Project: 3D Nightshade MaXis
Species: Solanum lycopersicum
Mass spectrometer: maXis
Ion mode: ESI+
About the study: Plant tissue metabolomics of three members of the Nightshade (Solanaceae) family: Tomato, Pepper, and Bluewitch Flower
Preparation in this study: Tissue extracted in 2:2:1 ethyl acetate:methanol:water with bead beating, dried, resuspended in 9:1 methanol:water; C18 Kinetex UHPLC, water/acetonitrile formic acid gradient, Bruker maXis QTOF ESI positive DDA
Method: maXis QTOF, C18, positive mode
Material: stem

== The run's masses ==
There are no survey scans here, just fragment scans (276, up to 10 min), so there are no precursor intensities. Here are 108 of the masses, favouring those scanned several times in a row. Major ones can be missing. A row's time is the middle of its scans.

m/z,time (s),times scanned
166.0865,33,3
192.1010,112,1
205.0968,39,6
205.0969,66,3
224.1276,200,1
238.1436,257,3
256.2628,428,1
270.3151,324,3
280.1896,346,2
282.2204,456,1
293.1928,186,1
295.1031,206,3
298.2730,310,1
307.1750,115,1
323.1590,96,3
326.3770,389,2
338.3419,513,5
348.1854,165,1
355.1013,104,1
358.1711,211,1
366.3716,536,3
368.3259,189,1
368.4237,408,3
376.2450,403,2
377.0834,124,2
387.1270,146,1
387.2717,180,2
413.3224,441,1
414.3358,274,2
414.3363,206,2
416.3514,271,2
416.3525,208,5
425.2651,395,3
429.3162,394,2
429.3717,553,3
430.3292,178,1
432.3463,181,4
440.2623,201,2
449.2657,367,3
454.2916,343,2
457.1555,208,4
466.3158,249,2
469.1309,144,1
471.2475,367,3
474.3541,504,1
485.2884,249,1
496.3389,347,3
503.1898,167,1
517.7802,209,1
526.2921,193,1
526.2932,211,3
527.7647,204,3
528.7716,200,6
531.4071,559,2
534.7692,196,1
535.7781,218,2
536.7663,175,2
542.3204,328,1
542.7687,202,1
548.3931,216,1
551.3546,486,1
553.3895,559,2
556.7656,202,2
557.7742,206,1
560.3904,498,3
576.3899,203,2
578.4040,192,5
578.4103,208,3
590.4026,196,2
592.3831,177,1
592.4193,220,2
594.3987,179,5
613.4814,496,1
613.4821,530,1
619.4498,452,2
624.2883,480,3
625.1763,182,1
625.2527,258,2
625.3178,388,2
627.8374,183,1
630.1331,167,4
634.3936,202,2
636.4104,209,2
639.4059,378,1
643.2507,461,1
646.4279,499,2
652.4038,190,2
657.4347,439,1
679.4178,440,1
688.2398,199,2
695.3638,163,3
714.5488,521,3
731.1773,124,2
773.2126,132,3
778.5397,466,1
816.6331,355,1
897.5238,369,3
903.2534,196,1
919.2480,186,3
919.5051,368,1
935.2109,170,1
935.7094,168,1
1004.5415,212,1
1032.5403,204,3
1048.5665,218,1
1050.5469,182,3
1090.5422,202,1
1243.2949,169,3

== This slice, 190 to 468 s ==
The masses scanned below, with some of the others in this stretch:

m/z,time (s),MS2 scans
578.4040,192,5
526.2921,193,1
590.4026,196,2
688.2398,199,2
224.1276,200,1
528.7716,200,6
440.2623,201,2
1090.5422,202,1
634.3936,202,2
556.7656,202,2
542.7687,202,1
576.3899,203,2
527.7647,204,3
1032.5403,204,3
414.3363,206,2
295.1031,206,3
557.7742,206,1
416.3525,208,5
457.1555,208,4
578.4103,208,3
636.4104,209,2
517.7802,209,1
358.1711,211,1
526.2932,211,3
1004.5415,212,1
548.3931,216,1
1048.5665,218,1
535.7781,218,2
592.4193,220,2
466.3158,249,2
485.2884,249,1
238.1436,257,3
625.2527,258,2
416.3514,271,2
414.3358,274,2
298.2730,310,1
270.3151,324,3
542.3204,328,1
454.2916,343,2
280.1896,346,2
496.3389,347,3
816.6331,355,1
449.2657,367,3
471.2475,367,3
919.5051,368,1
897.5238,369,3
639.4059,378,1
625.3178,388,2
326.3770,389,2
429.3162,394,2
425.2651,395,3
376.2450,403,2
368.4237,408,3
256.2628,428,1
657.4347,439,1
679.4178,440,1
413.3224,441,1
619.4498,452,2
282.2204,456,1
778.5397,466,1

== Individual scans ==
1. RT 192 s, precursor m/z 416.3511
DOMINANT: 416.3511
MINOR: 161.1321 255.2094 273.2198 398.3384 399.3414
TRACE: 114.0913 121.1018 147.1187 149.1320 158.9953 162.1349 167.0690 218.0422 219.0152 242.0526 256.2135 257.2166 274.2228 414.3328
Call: [M+H]+ of C27H45NO2; a weak lead is Tomatidine, CC1CCC2(NC1)OC1CC3C4CCC5CC(O)CCC5(C)C4CCC3(C)C1C2C or something close to it. This scan alone may not settle the call. Confidence 0.52.
Chance of each structure for C27H45NO2 [M+H]+:
  Tomatidine, CC1CCC2(NC1)OC1CC3C4CCC5CC(O)CCC5(C)C4CCC3(C)C1C2C: 0.30
  CC1=C(CCC(C)CN)OC2CC3C4CCC5CC(O)CCC5(C)C4CCC3(C)C12: 0.04
  other: 0.66

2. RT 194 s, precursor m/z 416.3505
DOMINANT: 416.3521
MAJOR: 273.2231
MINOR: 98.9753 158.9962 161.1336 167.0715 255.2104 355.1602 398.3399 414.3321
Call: Mass differences fit H2O to 398.3399. Composition C27H46NO2+; not identified further. This scan alone may not settle the call.

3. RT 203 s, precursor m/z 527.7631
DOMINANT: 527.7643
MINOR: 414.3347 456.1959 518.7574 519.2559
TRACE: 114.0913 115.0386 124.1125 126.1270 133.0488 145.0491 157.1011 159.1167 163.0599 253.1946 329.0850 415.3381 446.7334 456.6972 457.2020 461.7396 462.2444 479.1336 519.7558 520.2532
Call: Small ions: 159.1167 C12H15+, 157.1011 C12H13+, 126.1270 C8H16N+, 124.1125 C8H14N+, 115.0386 C5H7O3+.

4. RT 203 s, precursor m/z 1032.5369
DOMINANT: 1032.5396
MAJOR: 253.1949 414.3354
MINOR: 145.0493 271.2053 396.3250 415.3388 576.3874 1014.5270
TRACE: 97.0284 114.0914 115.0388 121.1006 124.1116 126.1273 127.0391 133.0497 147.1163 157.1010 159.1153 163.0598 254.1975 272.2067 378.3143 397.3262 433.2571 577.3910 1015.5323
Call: Mass differences fit H2O to 1014.5270. Assigned ions: 414.3354 C27H44NO2+, 253.1949 C19H25+. Likely Dehydrotomatine, CC1CCC2(NC1)OC1CC3C4CC=C5CC(OC6OC(CO)C(OC7OC(CO)C(O)C(OC8OCC(O)C(O)C8O)C7OC7OC(CO)C(O)C(O)C7O)C(O)C6O)CCC5(C)C4CCC3(C)C1C2C or a close isomer (C50H81NO21, [M+H]+). Confidence 0.76. Likely class: Steroids and steroid derivatives.
Chance of each structure for C50H81NO21 [M+H]+:
  Dehydrotomatine, CC1CCC2(NC1)OC1CC3C4CC=C5CC(OC6OC(CO)C(OC7OC(CO)C(O)C(OC8OCC(O)C(O)C8O)C7OC7OC(CO)C(O)C(O)C7O)C(O)C6O)CCC5(C)C4CCC3(C)C1C2C: 0.44
  other: 0.56

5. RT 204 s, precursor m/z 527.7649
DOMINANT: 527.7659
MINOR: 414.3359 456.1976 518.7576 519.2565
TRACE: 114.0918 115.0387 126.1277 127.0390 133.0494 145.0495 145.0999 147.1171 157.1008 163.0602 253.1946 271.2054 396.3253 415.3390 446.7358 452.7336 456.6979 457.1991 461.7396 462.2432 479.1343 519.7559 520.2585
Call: Small ions: 157.1008 C12H13+, 147.1171 C11H15+, 126.1277 C8H16N+, 115.0387 C5H7O3+, 114.0918 C6H12NO+.

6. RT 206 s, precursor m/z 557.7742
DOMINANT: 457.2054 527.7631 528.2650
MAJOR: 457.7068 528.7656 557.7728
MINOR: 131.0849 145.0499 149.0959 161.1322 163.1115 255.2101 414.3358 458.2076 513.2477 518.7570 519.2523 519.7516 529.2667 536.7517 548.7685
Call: Mass differences fit CH2O to 527.7631. Small ions: 161.1322 C12H17+, 131.0849 C10H11+.

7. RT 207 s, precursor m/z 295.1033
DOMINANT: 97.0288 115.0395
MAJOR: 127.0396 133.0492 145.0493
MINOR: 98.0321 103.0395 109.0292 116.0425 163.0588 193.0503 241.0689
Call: Mass differences fit C6H12O6 to 115.0395. Fragment formulas: 145.0493 C6H9O4+, 133.0492 C5H9O4+, 127.0396 C6H7O3+, 115.0395 C5H7O3+, 109.0292 C6H5O2+, 97.0288 C5H5O2+. Ion C11H19O9+, likely [M+H]+ of C11H18O9; structure open. Confidence 0.82.
Chance of each structure for C11H20O10 [M+H-H2O]+:
  Vicianose, OC1COC(OCC2OC(O)C(O)C(O)C2O)C(O)C1O: 0.12
  other: 0.88

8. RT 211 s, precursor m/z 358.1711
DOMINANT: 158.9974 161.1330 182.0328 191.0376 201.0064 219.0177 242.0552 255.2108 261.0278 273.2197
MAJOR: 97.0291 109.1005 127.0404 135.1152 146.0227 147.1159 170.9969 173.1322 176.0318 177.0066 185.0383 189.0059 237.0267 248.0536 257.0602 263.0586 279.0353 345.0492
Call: Small ions: 173.1322 C13H17+, 161.1330 C12H17+, 147.1159 C11H15+, 109.1005 C8H13+, 97.0291 C5H5O2+.

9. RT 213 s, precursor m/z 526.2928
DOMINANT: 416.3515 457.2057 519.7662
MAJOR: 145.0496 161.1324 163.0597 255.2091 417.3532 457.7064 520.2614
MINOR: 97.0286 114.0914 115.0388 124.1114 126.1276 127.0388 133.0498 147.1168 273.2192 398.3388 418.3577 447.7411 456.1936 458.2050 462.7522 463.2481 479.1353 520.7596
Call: Small ions: 161.1324 C12H17+, 126.1276 C8H16N+, 115.0388 C5H7O3+, 114.0914 C6H12NO+, 97.0286 C5H5O2+.

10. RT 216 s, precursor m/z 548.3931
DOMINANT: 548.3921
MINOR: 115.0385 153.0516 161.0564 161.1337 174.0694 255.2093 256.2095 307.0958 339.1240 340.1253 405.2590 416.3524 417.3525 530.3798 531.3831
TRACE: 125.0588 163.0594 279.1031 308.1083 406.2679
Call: Mass differences fit C5H8O4 to 416.3524. Composition C32H54NO6+; not identified further. This scan alone may not settle the call.

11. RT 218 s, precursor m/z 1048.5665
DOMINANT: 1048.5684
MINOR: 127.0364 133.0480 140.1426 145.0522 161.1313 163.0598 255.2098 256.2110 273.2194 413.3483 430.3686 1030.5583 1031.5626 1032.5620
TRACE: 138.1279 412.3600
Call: Mass differences fit H2O to 1030.5583. Fragment formulas: 1030.5583 C51H84NO20+, 430.3686 C28H48NO2+, 255.2098 C19H27+. Ion C51H86NO21+, likely [M+H]+ of C51H85NO21; structure open. Confidence 0.76. Likely class: Steroids and steroid derivatives.

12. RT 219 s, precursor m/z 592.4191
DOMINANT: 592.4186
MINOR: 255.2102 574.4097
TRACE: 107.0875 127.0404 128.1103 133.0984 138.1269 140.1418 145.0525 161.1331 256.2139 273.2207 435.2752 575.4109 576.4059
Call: Mass differences fit H2O to 574.4097. Assigned product ions: 574.4097 C34H56NO6+, 255.2102 C19H27+, 161.1331 C12H17+, 138.1269 C9H16N+. Ion C34H58NO7+, likely [M+H]+ of C34H57NO7; structure open. Confidence 0.89.
Chance of each structure for C34H57NO7 [M+H]+:
  CC1CCC2(OC3CC4C5CCC6CC(OC7OC(CO)C(O)C(O)C7O)CCC6(C)C5CCC4(C)C3C2C)N(C)C1 (in silico): 0.18
  other: 0.82

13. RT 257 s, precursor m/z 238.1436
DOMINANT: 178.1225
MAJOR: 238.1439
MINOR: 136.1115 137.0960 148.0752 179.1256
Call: Mass differences fit C2H4O2 to 178.1225. Peaks explained: 178.1225 C11H16NO+, 148.0752 C9H10NO+, 137.0960 C9H13O+, 136.1115 C9H14N+. Ion C13H20NO3+, likely [M+H]+ of C13H19NO3; structure open. Confidence 0.89.

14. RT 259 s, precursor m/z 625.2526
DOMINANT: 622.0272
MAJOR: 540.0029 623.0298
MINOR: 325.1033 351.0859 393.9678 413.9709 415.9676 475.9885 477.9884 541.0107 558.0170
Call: Peaks explained: 351.0859 C20H15O6+, 325.1033 C14H17N2O7+. Tentative composition C36H37N2O8+. Much of the strong signal is not assigned to this ion.

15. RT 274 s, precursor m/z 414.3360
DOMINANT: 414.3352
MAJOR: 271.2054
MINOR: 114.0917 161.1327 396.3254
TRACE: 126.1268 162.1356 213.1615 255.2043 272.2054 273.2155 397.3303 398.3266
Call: Mass differences fit H2O to 396.3254. Fragments: 396.3254 C27H42NO+, 271.2054 C19H27O+, 161.1327 C12H17+. [M+H]+ of C27H43NO2; best candidate, uncertain: Solasodine, CC1CCC2(NC1)OC1CC3C4CC=C5CC(O)CCC5(C)C4CCC3(C)C1C2C. Confidence 0.58. Likely class: Steroids and steroid derivatives.
Chance of each structure for C27H43NO2 [M+H]+:
  Solasodine, CC1CCC2(NC1)OC1CC3C4CC=C5CC(O)CCC5(C)C4CCC3(C)C1C2C: 0.58
  CC1CCC2(NC1)OC1CC3C4CCC5CCC=C(O)C5(C)C4CCC3(C)C1C2C: 0.06
  other: 0.36

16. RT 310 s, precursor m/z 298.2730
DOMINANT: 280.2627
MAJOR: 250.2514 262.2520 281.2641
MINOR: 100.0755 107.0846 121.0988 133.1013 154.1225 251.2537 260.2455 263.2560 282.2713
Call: Mass differences fit H2O to 280.2627, 2 H2O to 262.2520. Peaks explained: 280.2627 C18H34NO+, 262.2520 C18H32N+, 250.2514 C17H32N+. Tentatively the lipid SPB 18:2;O2 (C18H35NO2, [M+H]+). Confidence 0.62.

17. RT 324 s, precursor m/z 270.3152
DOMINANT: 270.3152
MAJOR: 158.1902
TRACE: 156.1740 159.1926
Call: Assigned ions: 158.1902 C10H24N+, 156.1740 C10H22N+. Likely Dimethyldioctylammonium, CCCCCCCC[N+](C)(C)CCCCCCCC (C18H40N, [M]+). Confidence 0.83. Likely class: Organonitrogen compounds.
Chance of each structure for C18H40N [M]+:
  Dimethyldioctylammonium, CCCCCCCC[N+](C)(C)CCCCCCCC: 0.83
  other: 0.17

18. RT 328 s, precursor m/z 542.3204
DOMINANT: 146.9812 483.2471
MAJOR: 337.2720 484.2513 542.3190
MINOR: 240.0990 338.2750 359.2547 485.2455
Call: Mass differences fit C3H9N to 483.2471. Assigned product ions: 483.2471 C23H41NaO7P+, 146.9812 C2H5NaO4P+. Ion C26H50NNaO7P+, likely [M+Na]+ of C26H50NO7P; structure open. Confidence 0.99.

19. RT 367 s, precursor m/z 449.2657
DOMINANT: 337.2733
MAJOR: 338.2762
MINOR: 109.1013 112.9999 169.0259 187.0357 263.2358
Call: [M+H]+ of C22H41O7P; a weak lead is CCCCCC=CCC=CCCCCCCCC(=O)OCC(O)COP(=O)(O)OC or something close to it. Confidence 0.60.

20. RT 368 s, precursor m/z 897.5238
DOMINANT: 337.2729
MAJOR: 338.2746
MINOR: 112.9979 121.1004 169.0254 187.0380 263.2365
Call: Appears at about the same time as scan 19, and together they fit one molecule, C22H41O7P, as [M+H]+ there and [2M+H]+ here. So this ion is probably C44H83O14P2+.

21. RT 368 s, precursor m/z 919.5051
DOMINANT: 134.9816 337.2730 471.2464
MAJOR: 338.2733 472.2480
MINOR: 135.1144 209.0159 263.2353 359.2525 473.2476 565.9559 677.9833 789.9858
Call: Elutes with scan 19, and together they fit one molecule, C22H41O7P, as [M+H]+ there and [2M+Na]+ here. That would make the ion C44H82NaO14P2+.

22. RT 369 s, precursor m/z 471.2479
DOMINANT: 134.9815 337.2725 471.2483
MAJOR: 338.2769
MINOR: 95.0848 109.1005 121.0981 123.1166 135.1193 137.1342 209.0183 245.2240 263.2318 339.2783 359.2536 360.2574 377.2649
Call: Appears at about the same time as scan 19, and the two masses fit one molecule, C22H41O7P, as [M+H]+ there and [M+Na]+ here. Assigned ions: 359.2536 C21H36NaO3+, 134.9815 CH5NaO4P+. [M+Na]+ of C22H41O7P; a weak lead is CCCCCC=CCC=CCCCCCCCC(=O)OCC(O)COP(=O)(O)OC or something close to it. Confidence 0.56.

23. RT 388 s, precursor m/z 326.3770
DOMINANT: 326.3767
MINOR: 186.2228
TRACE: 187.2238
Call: Composition C22H48N+; not identified further. This scan alone may not settle the call.

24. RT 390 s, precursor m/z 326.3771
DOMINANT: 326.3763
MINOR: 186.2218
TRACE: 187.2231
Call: [M]+ of C22H48N: Didecyl-dimethylammonium, CCCCCCCCCC[N+](C)(C)CCCCCCCCCC, or an isomer much like it. Confidence 0.96.

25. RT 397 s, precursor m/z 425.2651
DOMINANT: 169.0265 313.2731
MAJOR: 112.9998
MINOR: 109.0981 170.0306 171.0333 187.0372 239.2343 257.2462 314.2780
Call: Peaks explained: 313.2731 C19H37O3+, 257.2462 C16H33O2+, 187.0372 C4H12O6P+, 169.0265 C4H10O5P+, 112.9998 CH6O4P+. [M+H]+ of C20H41O7P; a weak lead is CCCCCCCCCCCCCCCC(=O)OCC(O)COP(=O)(O)OC or something close to it. Confidence 0.62.

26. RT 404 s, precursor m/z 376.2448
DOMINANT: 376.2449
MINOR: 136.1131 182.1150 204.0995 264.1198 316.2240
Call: Mass differences fit C2H4O2 to 316.2240. Assigned product ions: 316.2240 C18H31NNaO2+, 264.1198 C12H19NNaO4+, 204.0995 C10H15NNaO2+. Tentative composition C20H35NNaO4+. Confidence 0.84.
Chance of each structure for C20H35NO4 [M+Na]+:
  CCCCCCCCCC(=O)OC1CC2CC(OC(C)=O)C(C1)N2C: 0.22
  other: 0.78

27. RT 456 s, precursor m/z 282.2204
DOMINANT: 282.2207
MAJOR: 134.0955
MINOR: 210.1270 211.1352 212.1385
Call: Assigned product ions: 210.1270 C15H16N+, 134.0955 C9H12N+. Ion C20H28N+, likely [M+H]+ of C20H27N; structure open. Confidence 0.98.
Chance of each structure for C20H27N [M+H]+:
  N-phenyl-4-(2,4,4-trimethylpentan-2-yl)aniline, CC(C)(C)CC(C)(C)c1ccc(Nc2ccccc2)cc1: 0.32
  DBDPA, CC(C)(C)c1ccc(Nc2ccc(C(C)(C)C)cc2)cc1: 0.04
  other: 0.64

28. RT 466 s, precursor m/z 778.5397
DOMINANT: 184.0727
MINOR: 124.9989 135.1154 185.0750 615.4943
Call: Assigned ions: 615.4943 C39H67O5+, 184.0727 C5H15NO4P+, 124.9989 C2H6O4P+. PC 36:6, C44H76NO8P, [M+H]+; phosphatidylcholine by its class-specific fragments. Only the total of carbons and double bonds is known.

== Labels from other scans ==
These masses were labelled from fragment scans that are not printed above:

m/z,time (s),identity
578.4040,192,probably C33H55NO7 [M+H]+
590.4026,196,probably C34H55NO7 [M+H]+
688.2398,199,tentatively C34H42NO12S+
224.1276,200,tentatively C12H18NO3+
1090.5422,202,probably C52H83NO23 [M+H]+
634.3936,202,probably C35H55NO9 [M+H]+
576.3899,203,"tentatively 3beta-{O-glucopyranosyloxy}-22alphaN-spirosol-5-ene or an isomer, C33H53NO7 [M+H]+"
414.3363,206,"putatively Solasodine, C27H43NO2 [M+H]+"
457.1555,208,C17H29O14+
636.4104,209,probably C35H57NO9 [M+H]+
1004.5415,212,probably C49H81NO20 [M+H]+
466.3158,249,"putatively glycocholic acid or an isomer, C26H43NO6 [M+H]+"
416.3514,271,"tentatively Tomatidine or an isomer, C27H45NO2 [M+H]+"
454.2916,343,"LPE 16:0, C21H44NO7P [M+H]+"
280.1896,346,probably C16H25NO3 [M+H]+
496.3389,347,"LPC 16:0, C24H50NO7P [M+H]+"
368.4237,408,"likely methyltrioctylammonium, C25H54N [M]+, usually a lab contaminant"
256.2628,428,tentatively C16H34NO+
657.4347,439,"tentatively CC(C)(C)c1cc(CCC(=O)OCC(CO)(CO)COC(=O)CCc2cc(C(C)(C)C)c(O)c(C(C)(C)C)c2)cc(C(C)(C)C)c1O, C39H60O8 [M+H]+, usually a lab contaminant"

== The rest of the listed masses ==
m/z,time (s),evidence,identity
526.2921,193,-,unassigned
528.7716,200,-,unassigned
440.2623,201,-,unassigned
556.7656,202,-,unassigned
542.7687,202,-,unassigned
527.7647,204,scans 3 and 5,unassigned
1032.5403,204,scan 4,"likely Dehydrotomatine or an isomer, C50H81NO21 [M+H]+"
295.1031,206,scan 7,probably C11H18O9 [M+H]+
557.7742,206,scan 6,unassigned
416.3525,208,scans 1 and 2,"tentatively Tomatidine or an isomer, C27H45NO2 [M+H]+"
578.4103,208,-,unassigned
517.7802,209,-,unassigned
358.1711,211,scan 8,unassigned
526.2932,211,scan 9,unassigned
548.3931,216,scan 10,probably C32H54NO6+
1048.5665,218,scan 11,probably C51H85NO21 [M+H]+
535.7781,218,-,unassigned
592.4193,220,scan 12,probably C34H57NO7 [M+H]+
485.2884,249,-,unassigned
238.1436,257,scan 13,probably C13H19NO3 [M+H]+
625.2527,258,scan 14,tentatively C36H37N2O8+ (the spectrum may be mixed)
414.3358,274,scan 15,"tentatively Solasodine, C27H43NO2 [M+H]+"
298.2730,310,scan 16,"tentatively SPB 18:2;O2, C18H35NO2 [M+H]+"
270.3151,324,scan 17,"likely Dimethyldioctylammonium, C18H40N [M]+, usually a lab contaminant"
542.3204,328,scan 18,probably C26H50NO7P [M+Na]+
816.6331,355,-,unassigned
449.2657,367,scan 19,"tentatively CCCCCC=CCC=CCCCCCCCC(=O)OCC(O)COP(=O)(O)OC or an isomer, C22H41O7P [M+H]+"
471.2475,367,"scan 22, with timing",probably [M+Na]+ of the molecule that gives 449.2657 (tentatively CCCCCC=CCC=CCCCCCCCC(=O)OCC(O)COP(=O)(O)OC or an isomer)
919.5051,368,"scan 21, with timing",probably [2M+Na]+ of the molecule that gives 449.2657 (tentatively CCCCCC=CCC=CCCCCCCCC(=O)OCC(O)COP(=O)(O)OC or an isomer)
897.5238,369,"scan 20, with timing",probably [2M+H]+ of the molecule that gives 449.2657 (tentatively CCCCCC=CCC=CCCCCCCCC(=O)OCC(O)COP(=O)(O)OC or an isomer)
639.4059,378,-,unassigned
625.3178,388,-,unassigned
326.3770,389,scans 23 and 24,"Didecyl-dimethylammonium or an isomer, C22H48N [M]+, usually a lab contaminant"
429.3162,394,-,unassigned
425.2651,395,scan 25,"tentatively CCCCCCCCCCCCCCCC(=O)OCC(O)COP(=O)(O)OC or an isomer, C20H41O7P [M+H]+"
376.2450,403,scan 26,tentatively C20H35NNaO4+
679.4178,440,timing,"probably [M+Na]+ of the molecule that gives 657.4347 (C39H60O8), usually a lab contaminant"
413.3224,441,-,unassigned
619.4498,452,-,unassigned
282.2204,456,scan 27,probably C20H27N [M+H]+
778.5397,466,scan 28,"PC 36:6, C44H76NO8P [M+H]+"

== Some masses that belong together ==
- At 367 s, 4 masses probably come from one molecule, tentatively CCCCCC=CCC=CCCCCCCCC(=O)OCC(O)COP(=O)(O)OC or an isomer (C22H41O7P): 449.2657 [M+H]+, 471.2475 [M+Na]+, 897.5238 [2M+H]+ and 919.5051 [2M+Na]+.
- At 439 s, 2 masses probably come from one molecule, tentatively CC(C)(C)c1cc(CCC(=O)OCC(CO)(CO)COC(=O)CCc2cc(C(C)(C)C)c(O)c(C(C)(C)C)c2)cc(C(C)(C)C)c1O (C39H60O8), usually a lab contaminant: 657.4347 [M+H]+ and 679.4178 [M+Na]+.